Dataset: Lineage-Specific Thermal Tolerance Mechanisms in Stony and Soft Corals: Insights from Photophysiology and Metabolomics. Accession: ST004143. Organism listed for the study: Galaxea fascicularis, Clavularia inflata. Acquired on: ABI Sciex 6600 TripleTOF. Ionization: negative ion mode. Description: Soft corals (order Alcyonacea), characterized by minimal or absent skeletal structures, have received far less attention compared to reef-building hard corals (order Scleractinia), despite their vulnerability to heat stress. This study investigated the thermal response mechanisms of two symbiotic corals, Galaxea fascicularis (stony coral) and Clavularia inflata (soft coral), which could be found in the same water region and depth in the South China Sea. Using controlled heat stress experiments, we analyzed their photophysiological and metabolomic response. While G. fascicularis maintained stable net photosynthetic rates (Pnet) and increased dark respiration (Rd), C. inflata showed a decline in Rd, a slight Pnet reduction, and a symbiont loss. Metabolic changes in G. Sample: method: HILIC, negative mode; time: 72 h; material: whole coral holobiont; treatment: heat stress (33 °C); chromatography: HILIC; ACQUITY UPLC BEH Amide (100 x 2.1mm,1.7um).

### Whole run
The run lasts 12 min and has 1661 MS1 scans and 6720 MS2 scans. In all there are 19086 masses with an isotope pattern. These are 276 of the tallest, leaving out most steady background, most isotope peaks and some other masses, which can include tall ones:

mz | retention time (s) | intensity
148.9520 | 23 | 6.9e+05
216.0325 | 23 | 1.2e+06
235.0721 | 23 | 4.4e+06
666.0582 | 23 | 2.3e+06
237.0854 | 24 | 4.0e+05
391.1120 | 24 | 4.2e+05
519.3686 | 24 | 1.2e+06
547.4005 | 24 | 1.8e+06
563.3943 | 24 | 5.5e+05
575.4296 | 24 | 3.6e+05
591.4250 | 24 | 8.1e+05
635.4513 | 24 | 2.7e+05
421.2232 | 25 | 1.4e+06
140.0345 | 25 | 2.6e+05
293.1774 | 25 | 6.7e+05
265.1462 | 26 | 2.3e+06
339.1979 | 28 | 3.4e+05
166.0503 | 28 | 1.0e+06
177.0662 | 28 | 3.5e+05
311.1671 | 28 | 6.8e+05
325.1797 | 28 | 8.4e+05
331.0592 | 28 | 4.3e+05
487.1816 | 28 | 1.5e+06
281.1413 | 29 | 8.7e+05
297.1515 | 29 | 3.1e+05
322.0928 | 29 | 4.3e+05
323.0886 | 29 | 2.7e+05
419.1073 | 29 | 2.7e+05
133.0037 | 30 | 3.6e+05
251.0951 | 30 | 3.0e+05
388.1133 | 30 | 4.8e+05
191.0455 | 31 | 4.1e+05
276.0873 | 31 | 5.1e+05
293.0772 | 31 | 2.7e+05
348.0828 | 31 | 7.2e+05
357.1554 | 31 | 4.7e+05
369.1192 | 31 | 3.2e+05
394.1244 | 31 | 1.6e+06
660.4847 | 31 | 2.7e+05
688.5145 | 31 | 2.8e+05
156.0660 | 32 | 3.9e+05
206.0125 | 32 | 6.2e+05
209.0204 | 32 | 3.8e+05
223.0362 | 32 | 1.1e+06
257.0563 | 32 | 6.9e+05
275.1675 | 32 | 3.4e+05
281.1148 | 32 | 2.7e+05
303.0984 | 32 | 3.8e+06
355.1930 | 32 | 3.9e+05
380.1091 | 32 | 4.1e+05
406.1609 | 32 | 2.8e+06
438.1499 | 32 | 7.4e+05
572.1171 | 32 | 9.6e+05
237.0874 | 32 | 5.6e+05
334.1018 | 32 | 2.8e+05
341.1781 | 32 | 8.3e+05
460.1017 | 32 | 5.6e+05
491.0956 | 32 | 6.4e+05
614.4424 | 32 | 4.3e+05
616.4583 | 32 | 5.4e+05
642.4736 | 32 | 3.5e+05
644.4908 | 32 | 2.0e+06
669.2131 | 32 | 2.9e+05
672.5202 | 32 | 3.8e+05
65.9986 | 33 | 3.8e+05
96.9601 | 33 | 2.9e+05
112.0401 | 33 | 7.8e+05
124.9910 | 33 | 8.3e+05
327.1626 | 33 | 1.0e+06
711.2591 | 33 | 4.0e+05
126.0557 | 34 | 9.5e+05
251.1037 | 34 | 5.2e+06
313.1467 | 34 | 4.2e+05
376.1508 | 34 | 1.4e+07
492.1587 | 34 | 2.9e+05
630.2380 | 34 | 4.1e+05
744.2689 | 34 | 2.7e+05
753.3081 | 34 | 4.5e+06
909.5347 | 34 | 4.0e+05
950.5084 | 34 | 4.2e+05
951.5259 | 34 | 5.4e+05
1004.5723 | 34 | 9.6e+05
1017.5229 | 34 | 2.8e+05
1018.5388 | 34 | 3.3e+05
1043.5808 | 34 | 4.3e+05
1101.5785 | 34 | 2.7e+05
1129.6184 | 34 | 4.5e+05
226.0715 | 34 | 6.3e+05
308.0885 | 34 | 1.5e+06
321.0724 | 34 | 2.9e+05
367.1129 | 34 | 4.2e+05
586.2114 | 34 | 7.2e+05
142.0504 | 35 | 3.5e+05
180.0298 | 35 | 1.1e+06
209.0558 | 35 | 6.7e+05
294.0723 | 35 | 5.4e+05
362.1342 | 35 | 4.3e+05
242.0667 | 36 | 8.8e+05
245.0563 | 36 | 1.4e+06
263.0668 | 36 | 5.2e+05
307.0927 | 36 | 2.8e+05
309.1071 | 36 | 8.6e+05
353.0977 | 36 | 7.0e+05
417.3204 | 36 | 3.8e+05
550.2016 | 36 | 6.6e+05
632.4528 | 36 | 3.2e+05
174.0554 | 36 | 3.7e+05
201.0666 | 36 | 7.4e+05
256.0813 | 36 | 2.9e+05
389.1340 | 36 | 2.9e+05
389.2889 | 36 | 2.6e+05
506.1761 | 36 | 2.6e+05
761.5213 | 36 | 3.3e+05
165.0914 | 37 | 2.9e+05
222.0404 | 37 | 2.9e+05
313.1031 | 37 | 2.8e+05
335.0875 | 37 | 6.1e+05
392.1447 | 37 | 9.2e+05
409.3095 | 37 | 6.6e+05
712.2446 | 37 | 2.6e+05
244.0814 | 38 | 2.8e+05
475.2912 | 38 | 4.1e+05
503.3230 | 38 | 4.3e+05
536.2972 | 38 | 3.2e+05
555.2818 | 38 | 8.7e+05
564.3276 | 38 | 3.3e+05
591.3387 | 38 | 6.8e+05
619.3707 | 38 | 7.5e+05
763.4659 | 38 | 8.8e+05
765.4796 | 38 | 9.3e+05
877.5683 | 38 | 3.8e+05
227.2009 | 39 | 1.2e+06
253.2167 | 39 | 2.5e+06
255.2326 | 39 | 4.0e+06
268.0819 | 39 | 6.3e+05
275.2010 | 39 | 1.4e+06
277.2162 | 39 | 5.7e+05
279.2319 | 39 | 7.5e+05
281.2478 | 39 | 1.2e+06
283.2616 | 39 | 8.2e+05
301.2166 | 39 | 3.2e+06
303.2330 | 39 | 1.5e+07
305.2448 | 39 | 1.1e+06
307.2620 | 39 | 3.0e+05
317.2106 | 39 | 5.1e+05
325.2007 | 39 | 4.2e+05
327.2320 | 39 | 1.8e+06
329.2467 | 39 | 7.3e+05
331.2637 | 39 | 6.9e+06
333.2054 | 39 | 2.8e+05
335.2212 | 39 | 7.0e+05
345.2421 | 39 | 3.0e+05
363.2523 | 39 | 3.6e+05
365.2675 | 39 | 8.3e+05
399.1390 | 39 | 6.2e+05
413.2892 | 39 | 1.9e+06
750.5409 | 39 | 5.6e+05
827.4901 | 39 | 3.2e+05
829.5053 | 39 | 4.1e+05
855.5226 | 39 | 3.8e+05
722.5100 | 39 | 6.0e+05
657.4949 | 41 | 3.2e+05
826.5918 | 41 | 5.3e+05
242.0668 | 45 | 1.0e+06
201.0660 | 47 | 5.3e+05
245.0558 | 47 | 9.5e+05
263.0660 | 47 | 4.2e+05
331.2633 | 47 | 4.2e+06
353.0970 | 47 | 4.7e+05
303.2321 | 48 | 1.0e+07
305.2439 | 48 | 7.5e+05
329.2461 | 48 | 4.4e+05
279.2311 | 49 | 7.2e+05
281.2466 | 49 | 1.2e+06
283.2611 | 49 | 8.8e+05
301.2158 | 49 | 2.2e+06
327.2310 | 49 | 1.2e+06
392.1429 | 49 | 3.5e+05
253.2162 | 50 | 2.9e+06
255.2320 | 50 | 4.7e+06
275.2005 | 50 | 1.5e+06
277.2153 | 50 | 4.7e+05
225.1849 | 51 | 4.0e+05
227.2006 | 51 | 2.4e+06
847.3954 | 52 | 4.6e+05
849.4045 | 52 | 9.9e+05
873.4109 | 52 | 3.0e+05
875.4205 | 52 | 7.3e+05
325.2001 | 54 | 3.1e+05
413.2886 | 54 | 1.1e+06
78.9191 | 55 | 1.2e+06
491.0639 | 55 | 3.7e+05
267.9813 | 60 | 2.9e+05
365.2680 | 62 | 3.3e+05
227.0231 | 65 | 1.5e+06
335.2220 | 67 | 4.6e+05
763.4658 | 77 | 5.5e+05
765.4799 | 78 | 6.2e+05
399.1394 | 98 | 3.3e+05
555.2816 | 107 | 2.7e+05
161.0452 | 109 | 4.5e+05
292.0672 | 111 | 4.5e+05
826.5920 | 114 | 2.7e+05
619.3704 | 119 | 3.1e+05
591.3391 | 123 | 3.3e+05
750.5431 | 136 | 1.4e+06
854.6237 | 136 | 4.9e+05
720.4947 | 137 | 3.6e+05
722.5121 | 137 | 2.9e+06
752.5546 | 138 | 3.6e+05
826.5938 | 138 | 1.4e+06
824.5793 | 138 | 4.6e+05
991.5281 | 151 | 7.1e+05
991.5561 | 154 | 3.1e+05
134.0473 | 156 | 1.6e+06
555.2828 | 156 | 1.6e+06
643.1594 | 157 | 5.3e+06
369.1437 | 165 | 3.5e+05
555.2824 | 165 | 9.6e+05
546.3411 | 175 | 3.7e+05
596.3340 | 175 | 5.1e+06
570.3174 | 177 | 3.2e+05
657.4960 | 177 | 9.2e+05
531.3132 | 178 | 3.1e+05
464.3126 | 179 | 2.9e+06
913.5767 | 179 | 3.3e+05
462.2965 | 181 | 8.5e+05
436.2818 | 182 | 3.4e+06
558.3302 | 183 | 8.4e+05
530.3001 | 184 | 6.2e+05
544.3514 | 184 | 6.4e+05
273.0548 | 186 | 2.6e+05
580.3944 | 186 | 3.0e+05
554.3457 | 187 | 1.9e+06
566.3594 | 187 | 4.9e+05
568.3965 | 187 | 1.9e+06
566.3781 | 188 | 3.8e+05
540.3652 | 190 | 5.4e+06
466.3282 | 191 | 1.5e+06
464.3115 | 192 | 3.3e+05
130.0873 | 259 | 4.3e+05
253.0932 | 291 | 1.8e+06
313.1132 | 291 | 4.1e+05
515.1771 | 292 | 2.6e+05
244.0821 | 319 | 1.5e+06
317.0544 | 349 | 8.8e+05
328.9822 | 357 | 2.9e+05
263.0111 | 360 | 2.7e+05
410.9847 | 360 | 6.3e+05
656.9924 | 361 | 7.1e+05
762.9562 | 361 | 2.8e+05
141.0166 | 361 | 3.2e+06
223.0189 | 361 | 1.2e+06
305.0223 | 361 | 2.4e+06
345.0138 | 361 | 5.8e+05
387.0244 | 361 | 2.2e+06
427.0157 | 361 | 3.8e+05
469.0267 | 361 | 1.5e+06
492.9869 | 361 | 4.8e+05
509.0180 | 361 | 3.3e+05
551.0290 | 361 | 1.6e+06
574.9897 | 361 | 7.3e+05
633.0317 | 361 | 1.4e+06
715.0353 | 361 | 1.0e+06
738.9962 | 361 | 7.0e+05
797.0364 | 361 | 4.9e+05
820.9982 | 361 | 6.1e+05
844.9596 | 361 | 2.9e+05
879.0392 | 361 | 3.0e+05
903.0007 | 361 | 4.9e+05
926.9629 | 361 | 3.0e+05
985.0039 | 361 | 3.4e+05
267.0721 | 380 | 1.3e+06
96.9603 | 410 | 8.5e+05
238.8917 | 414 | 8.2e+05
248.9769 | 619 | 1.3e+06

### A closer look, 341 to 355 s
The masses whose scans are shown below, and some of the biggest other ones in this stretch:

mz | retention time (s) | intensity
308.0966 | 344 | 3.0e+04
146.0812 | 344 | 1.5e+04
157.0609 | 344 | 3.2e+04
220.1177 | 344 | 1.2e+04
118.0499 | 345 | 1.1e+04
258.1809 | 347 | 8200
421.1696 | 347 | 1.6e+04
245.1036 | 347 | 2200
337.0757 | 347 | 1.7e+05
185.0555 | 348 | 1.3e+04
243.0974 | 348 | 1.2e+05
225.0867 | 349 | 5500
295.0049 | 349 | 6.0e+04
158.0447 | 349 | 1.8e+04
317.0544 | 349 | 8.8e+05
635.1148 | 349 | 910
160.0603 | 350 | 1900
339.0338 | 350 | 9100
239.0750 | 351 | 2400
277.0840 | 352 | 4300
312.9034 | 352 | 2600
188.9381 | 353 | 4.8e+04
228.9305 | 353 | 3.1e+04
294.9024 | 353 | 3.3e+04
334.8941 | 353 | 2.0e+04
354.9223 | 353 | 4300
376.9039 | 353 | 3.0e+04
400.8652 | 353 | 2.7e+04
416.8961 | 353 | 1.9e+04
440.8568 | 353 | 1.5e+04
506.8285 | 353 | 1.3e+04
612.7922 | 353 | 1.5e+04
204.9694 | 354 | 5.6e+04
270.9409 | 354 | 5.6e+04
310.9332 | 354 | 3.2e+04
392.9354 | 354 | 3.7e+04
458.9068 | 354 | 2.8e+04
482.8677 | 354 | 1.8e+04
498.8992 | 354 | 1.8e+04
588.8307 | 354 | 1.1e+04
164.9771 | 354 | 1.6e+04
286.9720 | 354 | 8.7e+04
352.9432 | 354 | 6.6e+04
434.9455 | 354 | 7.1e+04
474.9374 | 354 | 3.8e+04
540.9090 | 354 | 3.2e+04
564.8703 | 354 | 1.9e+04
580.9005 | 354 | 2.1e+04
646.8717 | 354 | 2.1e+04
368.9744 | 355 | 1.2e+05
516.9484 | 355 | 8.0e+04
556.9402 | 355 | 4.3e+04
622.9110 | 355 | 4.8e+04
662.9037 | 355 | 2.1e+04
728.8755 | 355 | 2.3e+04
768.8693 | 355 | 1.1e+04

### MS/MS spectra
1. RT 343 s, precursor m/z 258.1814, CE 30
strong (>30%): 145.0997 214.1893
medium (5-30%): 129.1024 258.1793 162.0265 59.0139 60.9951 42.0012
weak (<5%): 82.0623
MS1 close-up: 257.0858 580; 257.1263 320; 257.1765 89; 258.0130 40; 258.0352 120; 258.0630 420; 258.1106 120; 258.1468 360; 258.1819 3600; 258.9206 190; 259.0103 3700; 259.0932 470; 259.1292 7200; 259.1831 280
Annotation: Assigned product ions: 145.0997 C6H13N2O2-, 129.1024 C6H13N2O-, 59.0139 C2H3O2-. Ion C12H24N3O3-, likely [M-H]- of C12H25N3O3; structure open. Confidence 0.98. Class: Carboxylic acids and derivatives.
Ranked candidates for C12H25N3O3 [M-H]-:
  isoleucyl-lysine, CCC(C)C(N)C(=O)NC(CCCCN)C(=O)O: 19%
  leucyllysine, CC(C)CC(N)C(=O)NC(CCCCN)C(=O)O: 12%
  2-amino-6-(6-aminohexanoylamino)hexanoic acid, NCCCCCC(=O)NCCCCC(N)C(=O)O: 4%
  not listed: 65%

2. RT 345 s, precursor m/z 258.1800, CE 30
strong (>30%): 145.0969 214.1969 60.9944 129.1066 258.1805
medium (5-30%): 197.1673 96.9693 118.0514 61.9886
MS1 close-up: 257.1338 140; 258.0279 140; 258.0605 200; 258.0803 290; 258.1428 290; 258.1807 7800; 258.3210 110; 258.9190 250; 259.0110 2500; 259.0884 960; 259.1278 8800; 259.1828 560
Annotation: Fragment formulas: 145.0969 C6H13N2O2-, 60.9944 CHO3-. Ion C12H24N3O3-, likely [M-H]- of C12H25N3O3; structure open. Confidence 0.95. Class: Carboxylic acids and derivatives.
Ranked candidates for C12H25N3O3 [M-H]-:
  isoleucyl-lysine, CCC(C)C(N)C(=O)NC(CCCCN)C(=O)O: 19%
  leucyllysine, CC(C)CC(N)C(=O)NC(CCCCN)C(=O)O: 12%
  2-amino-6-(6-aminohexanoylamino)hexanoic acid, NCCCCCC(=O)NCCCCC(N)C(=O)O: 4%
  not listed: 65%

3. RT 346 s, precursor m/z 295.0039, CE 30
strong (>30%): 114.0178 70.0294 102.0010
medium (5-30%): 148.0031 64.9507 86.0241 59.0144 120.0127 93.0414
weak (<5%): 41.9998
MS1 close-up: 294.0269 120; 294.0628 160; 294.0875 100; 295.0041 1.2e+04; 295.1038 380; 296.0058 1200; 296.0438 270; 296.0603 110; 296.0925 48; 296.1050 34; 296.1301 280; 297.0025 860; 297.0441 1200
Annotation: Fragments: 114.0178 C4H4NO3-, 102.0010 C3H4NOS-, 86.0241 C3H4NO2-, 70.0294 C3H4NO-, 64.9507 HS2-, 59.0144 C2H3O2-. Ion C8H11N2O6S2-, likely [M-H]- of C8H12N2O6S2; structure open. Confidence 0.99. Class: Carboxylic acids and derivatives.
Ranked candidates for C8H12N2O6S2 [M-H]-:
  O=CNC(CSSCC(NC=O)C(=O)O)C(=O)O: 48%
  O=CNC(CSSCC(C=O)NC(=O)O)C(=O)O: 12%
  NC(CSSCC(C(=O)O)N(C=O)C=O)C(=O)O: 6%
  not listed: 34%

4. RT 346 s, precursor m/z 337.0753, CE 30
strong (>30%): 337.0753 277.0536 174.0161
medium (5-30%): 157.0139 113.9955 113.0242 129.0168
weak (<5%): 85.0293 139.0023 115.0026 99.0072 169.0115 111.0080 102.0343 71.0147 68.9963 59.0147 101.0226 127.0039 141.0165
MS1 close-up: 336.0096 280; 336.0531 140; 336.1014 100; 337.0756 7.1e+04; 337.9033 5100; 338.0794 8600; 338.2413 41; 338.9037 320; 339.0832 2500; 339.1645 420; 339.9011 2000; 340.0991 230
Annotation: Fragments: 277.0536 C10H13O9-, 157.0139 C6H5O5-, 113.0242 C5H5O3-, 85.0293 C4H5O2-. The ion is C12H17O11-. Confidence 1.00. Class: Fatty Acyls.

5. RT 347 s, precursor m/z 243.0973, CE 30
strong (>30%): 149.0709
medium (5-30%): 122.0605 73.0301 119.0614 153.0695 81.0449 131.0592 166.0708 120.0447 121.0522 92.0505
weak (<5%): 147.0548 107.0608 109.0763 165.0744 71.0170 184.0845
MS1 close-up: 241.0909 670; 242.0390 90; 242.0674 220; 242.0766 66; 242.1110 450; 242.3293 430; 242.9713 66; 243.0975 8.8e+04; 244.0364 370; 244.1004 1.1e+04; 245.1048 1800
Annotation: Fragments: 149.0709 C8H9N2O-, 122.0605 C7H8NO-. Tentative composition C10H15N2O5-. Confidence 0.53.

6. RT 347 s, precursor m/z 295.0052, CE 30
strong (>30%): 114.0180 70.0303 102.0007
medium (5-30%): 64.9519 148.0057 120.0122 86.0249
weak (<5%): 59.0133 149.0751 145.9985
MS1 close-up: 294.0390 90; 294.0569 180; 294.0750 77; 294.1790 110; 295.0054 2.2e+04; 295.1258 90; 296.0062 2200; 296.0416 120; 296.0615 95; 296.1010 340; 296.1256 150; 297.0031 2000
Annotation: Peaks explained: 114.0180 C4H4NO3-, 70.0303 C3H4NO-. Ion C8H11N2O6S2-, likely [M-H]- of C8H12N2O6S2; structure open. Confidence 0.99. Class: Carboxylic acids and derivatives.
Ranked candidates for C8H12N2O6S2 [M-H]-:
  O=CNC(CSSCC(NC=O)C(=O)O)C(=O)O: 48%
  O=CNC(CSSCC(C=O)NC(=O)O)C(=O)O: 12%
  NC(CSSCC(C(=O)O)N(C=O)C=O)C(=O)O: 6%
  not listed: 34%

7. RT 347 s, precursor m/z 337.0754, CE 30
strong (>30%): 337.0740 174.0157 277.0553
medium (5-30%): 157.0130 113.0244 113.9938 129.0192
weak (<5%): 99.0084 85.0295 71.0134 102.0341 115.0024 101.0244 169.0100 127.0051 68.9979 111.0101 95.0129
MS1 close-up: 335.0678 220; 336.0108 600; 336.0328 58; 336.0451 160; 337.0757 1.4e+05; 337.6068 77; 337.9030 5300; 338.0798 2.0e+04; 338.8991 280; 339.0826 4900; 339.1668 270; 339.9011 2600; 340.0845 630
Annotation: Assigned ions: 277.0553 C10H13O9-, 157.0130 C6H5O5-, 113.0244 C5H5O3-. The ion is C12H17O11-. Confidence 1.00. Class: Fatty Acyls.

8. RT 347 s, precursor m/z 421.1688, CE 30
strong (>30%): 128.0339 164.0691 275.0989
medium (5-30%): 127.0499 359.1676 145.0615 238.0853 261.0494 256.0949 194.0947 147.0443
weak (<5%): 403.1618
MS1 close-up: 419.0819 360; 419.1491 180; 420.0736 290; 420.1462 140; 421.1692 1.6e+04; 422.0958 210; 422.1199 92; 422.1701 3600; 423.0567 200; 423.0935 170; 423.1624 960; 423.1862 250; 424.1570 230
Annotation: Assigned product ions: 275.0989 C9H15N4O6-, 145.0615 C5H9N2O3-, 127.0499 C5H7N2O2-. Ion C19H25N4O7-, likely [M-H]- of C19H26N4O7; structure open. Confidence 0.97.
Ranked candidates for C19H26N4O7 [M-H]-:
  Gln-Glu-Phe, NC(=O)CCC(N)C(=O)NC(CCC(=O)O)C(=O)NC(Cc1ccccc1)C(=O)O: 45%
  not listed: 55%

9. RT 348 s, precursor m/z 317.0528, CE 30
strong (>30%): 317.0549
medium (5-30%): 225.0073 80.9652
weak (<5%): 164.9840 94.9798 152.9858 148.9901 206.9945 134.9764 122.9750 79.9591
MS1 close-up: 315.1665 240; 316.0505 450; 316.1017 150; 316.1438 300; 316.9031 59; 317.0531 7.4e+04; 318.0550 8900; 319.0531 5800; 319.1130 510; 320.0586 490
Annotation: Fragments: 225.0073 C6H9O7S-, 152.9858 C3H5O5S-, 94.9798 CH3O3S-, 80.9652 HO3S-. Ion C9H17O10S-, likely [M-H]- of C9H18O10S; structure open. Confidence 0.99.
Ranked candidates for C9H18O10S [M-H]-:
  O=S(=O)(O)CC1OC(OCC(O)CO)C(O)C(O)C1O: 44%
  O=S(=O)(O)CC1OC(OC(CO)CO)C(O)C(O)C1O: 19%
  not listed: 37%

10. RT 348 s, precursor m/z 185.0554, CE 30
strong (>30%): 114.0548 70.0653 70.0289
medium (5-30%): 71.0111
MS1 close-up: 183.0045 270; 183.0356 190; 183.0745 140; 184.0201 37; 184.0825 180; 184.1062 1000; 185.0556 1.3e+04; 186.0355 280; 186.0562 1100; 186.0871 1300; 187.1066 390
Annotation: Fragments: 114.0548 C5H8NO2-, 70.0653 C4H8N-, 70.0289 C3H4NO-. Tentative composition C7H9N2O4-. Confidence 0.51.

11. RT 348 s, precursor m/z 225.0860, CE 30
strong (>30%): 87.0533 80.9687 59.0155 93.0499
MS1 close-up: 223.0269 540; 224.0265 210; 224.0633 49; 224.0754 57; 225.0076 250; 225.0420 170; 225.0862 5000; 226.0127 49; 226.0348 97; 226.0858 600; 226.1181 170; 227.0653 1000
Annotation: The ion is C10H13N2O4-. This scan alone may not settle the call.

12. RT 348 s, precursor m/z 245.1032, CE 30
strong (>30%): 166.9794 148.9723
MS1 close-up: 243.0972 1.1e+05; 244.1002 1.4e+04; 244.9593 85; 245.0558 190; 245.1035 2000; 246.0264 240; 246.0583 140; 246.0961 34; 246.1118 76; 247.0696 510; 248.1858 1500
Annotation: Tentative composition C11H17O6-. This scan alone may not settle the call. Much of the strong signal is not assigned to this ion.

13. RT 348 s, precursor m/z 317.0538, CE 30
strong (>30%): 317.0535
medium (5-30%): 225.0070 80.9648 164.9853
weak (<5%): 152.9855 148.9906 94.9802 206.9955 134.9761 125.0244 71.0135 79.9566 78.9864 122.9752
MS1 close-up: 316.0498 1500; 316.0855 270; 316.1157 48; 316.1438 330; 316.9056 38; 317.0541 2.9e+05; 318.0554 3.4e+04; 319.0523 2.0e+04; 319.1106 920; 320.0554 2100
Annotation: Peaks explained: 225.0070 C6H9O7S-, 164.9853 C4H5O5S-, 80.9648 HO3S-. Ion C9H17O10S-, likely [M-H]- of C9H18O10S; structure open. Confidence 0.99.
Ranked candidates for C9H18O10S [M-H]-:
  O=S(=O)(O)CC1OC(OCC(O)CO)C(O)C(O)C1O: 44%
  O=S(=O)(O)CC1OC(OC(CO)CO)C(O)C(O)C1O: 19%
  not listed: 37%

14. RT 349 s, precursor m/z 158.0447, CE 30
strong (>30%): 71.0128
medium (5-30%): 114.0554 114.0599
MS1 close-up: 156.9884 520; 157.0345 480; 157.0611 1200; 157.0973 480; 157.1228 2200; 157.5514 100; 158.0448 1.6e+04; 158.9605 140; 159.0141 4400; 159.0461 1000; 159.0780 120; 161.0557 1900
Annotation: Losses from the precursor: CO2 to 114.0554. Assigned product ions: 114.0554 C5H8NO2-, 71.0128 C3H3O2-. Ion C6H8NO4-, likely [M-H]- of C6H9NO4; structure open. Confidence 0.79.
Ranked candidates for C6H9NO4 [M-H]-:
  C=C(C(=O)O)C(=O)NCOC (in silico): 7%
  4-(methylaminomethoxy)-4-oxobut-2-enoic acid, CNCOC(=O)C=CC(=O)O: 6%
  2-(2-carboxyethyl)aziridine-2-carboxylic acid, O=C(O)CCC1(C(=O)O)CN1: 4%
  not listed: 83%

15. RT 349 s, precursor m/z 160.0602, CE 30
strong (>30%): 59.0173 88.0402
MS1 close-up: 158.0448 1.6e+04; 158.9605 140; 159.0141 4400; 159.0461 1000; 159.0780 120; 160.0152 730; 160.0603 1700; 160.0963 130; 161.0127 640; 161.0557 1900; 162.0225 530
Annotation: The ion is C6H10NO4-. Much of the strong signal is not assigned to this ion.

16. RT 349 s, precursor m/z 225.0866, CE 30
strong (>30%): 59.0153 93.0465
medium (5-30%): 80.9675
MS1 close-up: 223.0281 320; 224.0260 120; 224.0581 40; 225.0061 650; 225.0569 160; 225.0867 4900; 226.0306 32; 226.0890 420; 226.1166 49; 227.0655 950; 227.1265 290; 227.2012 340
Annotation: Losses from the precursor: C5H8O4 to 93.0465. Peaks explained: 93.0465 C5H5N2-, 59.0153 C2H3O2-. Tentative composition C10H13N2O4-. Confidence 0.60.

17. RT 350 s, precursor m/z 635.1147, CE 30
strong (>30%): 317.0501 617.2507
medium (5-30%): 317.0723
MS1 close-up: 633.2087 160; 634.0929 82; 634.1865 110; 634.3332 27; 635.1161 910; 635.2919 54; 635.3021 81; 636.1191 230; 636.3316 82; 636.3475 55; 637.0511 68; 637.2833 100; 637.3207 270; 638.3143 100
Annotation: Appears at about the same time as scan 9, and together they fit one molecule, C9H18O10S, as [M-H]- there and [2M-H]- here. So this ion is probably C18H35O20S2-.

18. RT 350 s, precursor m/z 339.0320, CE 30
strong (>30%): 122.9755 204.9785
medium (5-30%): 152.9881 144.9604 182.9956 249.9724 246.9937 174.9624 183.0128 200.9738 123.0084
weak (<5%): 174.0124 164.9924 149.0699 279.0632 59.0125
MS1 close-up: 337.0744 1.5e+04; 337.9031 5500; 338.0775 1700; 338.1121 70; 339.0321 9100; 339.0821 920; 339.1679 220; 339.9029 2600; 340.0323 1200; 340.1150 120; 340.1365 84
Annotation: Elutes with scan 9, and together they fit one molecule, C9H18O10S, as [M-H]- there and [M+Na-2H]- here. So this ion is probably C9H16NaO10S-.

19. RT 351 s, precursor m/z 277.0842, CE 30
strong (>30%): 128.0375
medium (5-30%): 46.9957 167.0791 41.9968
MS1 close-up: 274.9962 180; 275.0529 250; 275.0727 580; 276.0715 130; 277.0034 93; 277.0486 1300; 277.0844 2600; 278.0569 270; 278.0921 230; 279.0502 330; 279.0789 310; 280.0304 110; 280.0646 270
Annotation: [M-H]- of C10H18N2O5S; a weak lead is gamma-Glutamylmethionine, CSCCC(NC(=O)CCC(N)C(=O)O)C(=O)O or something close to it. Confidence 0.61. Class: Carboxylic acids and derivatives. This scan alone may not settle the call.
Ranked candidates for C10H18N2O5S [M-H]-:
  gamma-Glutamylmethionine, CSCCC(NC(=O)CCC(N)C(=O)O)C(=O)O: 22%
  not listed: 78%

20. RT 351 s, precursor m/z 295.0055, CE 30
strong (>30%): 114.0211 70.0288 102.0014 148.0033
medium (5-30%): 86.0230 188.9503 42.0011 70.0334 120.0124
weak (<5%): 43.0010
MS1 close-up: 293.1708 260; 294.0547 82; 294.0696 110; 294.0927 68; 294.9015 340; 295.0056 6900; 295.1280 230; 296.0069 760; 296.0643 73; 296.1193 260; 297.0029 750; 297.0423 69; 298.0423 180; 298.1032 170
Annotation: Fragments: 114.0211 C4H4NO3-, 70.0288 C3H4NO-. Ion C8H11N2O6S2-, likely [M-H]- of C8H12N2O6S2; structure open. Confidence 0.98. Class: Carboxylic acids and derivatives.
Ranked candidates for C8H12N2O6S2 [M-H]-:
  O=CNC(CSSCC(NC=O)C(=O)O)C(=O)O: 48%
  O=CNC(CSSCC(C=O)NC(=O)O)C(=O)O: 12%
  NC(CSSCC(C(=O)O)N(C=O)C=O)C(=O)O: 6%
  not listed: 34%

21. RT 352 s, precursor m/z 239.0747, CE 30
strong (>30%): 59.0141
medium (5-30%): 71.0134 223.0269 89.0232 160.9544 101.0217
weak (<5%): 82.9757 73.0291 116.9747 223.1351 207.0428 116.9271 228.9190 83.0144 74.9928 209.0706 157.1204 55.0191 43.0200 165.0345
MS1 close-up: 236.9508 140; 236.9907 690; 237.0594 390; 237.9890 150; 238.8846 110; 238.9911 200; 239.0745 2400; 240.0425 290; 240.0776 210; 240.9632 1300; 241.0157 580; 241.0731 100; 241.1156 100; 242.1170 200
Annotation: The ion is C8H15O8-. This scan alone may not settle the call. Confidence 0.96.

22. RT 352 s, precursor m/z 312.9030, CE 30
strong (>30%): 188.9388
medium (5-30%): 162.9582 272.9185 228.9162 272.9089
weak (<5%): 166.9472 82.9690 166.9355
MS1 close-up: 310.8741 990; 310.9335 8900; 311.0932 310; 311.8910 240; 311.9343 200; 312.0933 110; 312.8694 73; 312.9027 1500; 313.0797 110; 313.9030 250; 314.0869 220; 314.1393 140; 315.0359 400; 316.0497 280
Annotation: Likely inorganic or metal-containing ion. Confidence 0.80.

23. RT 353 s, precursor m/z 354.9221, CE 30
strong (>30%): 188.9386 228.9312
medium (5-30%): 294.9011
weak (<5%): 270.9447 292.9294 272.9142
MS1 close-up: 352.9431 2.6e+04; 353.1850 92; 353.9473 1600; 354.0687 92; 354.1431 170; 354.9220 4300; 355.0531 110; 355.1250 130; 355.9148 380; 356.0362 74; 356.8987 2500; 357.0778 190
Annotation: Likely inorganic or metal-containing ion. Confidence 0.80.

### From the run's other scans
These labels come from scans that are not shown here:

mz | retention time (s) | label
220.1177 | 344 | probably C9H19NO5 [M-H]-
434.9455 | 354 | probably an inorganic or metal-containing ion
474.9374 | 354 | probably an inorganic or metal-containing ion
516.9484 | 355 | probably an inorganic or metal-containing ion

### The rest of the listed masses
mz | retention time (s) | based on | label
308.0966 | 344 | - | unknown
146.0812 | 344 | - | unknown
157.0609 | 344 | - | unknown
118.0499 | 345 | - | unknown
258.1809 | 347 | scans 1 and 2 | probably C12H25N3O3 [M-H]-
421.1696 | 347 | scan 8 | probably C19H26N4O7 [M-H]-
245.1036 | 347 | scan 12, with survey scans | probably an isotope peak of 243.0974, and not the ion that its scan alone suggests
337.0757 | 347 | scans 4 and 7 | C12H17O11-
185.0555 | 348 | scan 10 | tentatively C7H9N2O4-
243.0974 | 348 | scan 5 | tentatively C10H15N2O5-
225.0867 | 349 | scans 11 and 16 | probably C10H13N2O4-
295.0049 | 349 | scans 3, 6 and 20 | probably C8H12N2O6S2 [M-H]-
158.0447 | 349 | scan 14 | probably C6H9NO4 [M-H]-
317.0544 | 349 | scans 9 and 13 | probably C9H18O10S [M-H]-
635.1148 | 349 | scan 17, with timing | probably [2M-H]- of the molecule that gives 317.0544 (C9H18O10S)
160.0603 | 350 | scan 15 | probably C6H10NO4- (the spectrum may be mixed)
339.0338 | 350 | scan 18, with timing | probably [M+Na-2H]- of the molecule that gives 317.0544 (C9H18O10S)
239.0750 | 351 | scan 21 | probably C8H15O8-
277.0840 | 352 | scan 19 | tentatively gamma-Glutamylmethionine or an isomer, C10H18N2O5S [M-H]-
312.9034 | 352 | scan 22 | probably an inorganic or metal-containing ion
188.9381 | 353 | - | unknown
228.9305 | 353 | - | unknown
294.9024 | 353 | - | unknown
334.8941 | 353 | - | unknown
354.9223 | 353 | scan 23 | probably an inorganic or metal-containing ion
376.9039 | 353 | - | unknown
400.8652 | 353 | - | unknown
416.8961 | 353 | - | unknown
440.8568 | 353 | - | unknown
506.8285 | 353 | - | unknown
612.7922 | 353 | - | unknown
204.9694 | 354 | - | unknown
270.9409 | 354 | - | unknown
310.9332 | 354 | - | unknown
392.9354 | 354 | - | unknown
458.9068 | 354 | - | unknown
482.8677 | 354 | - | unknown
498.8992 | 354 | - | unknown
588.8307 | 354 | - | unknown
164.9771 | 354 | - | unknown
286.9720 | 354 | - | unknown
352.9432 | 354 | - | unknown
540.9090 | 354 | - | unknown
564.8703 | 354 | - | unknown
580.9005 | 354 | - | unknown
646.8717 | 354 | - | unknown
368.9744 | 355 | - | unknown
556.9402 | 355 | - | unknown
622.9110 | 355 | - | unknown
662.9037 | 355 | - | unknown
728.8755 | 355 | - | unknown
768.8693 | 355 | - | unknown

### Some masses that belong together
- At 349 s, 3 masses probably come from one molecule, C9H18O10S: 317.0544 [M-H]-, 339.0338 [M+Na-2H]- and 635.1148 [2M-H]-.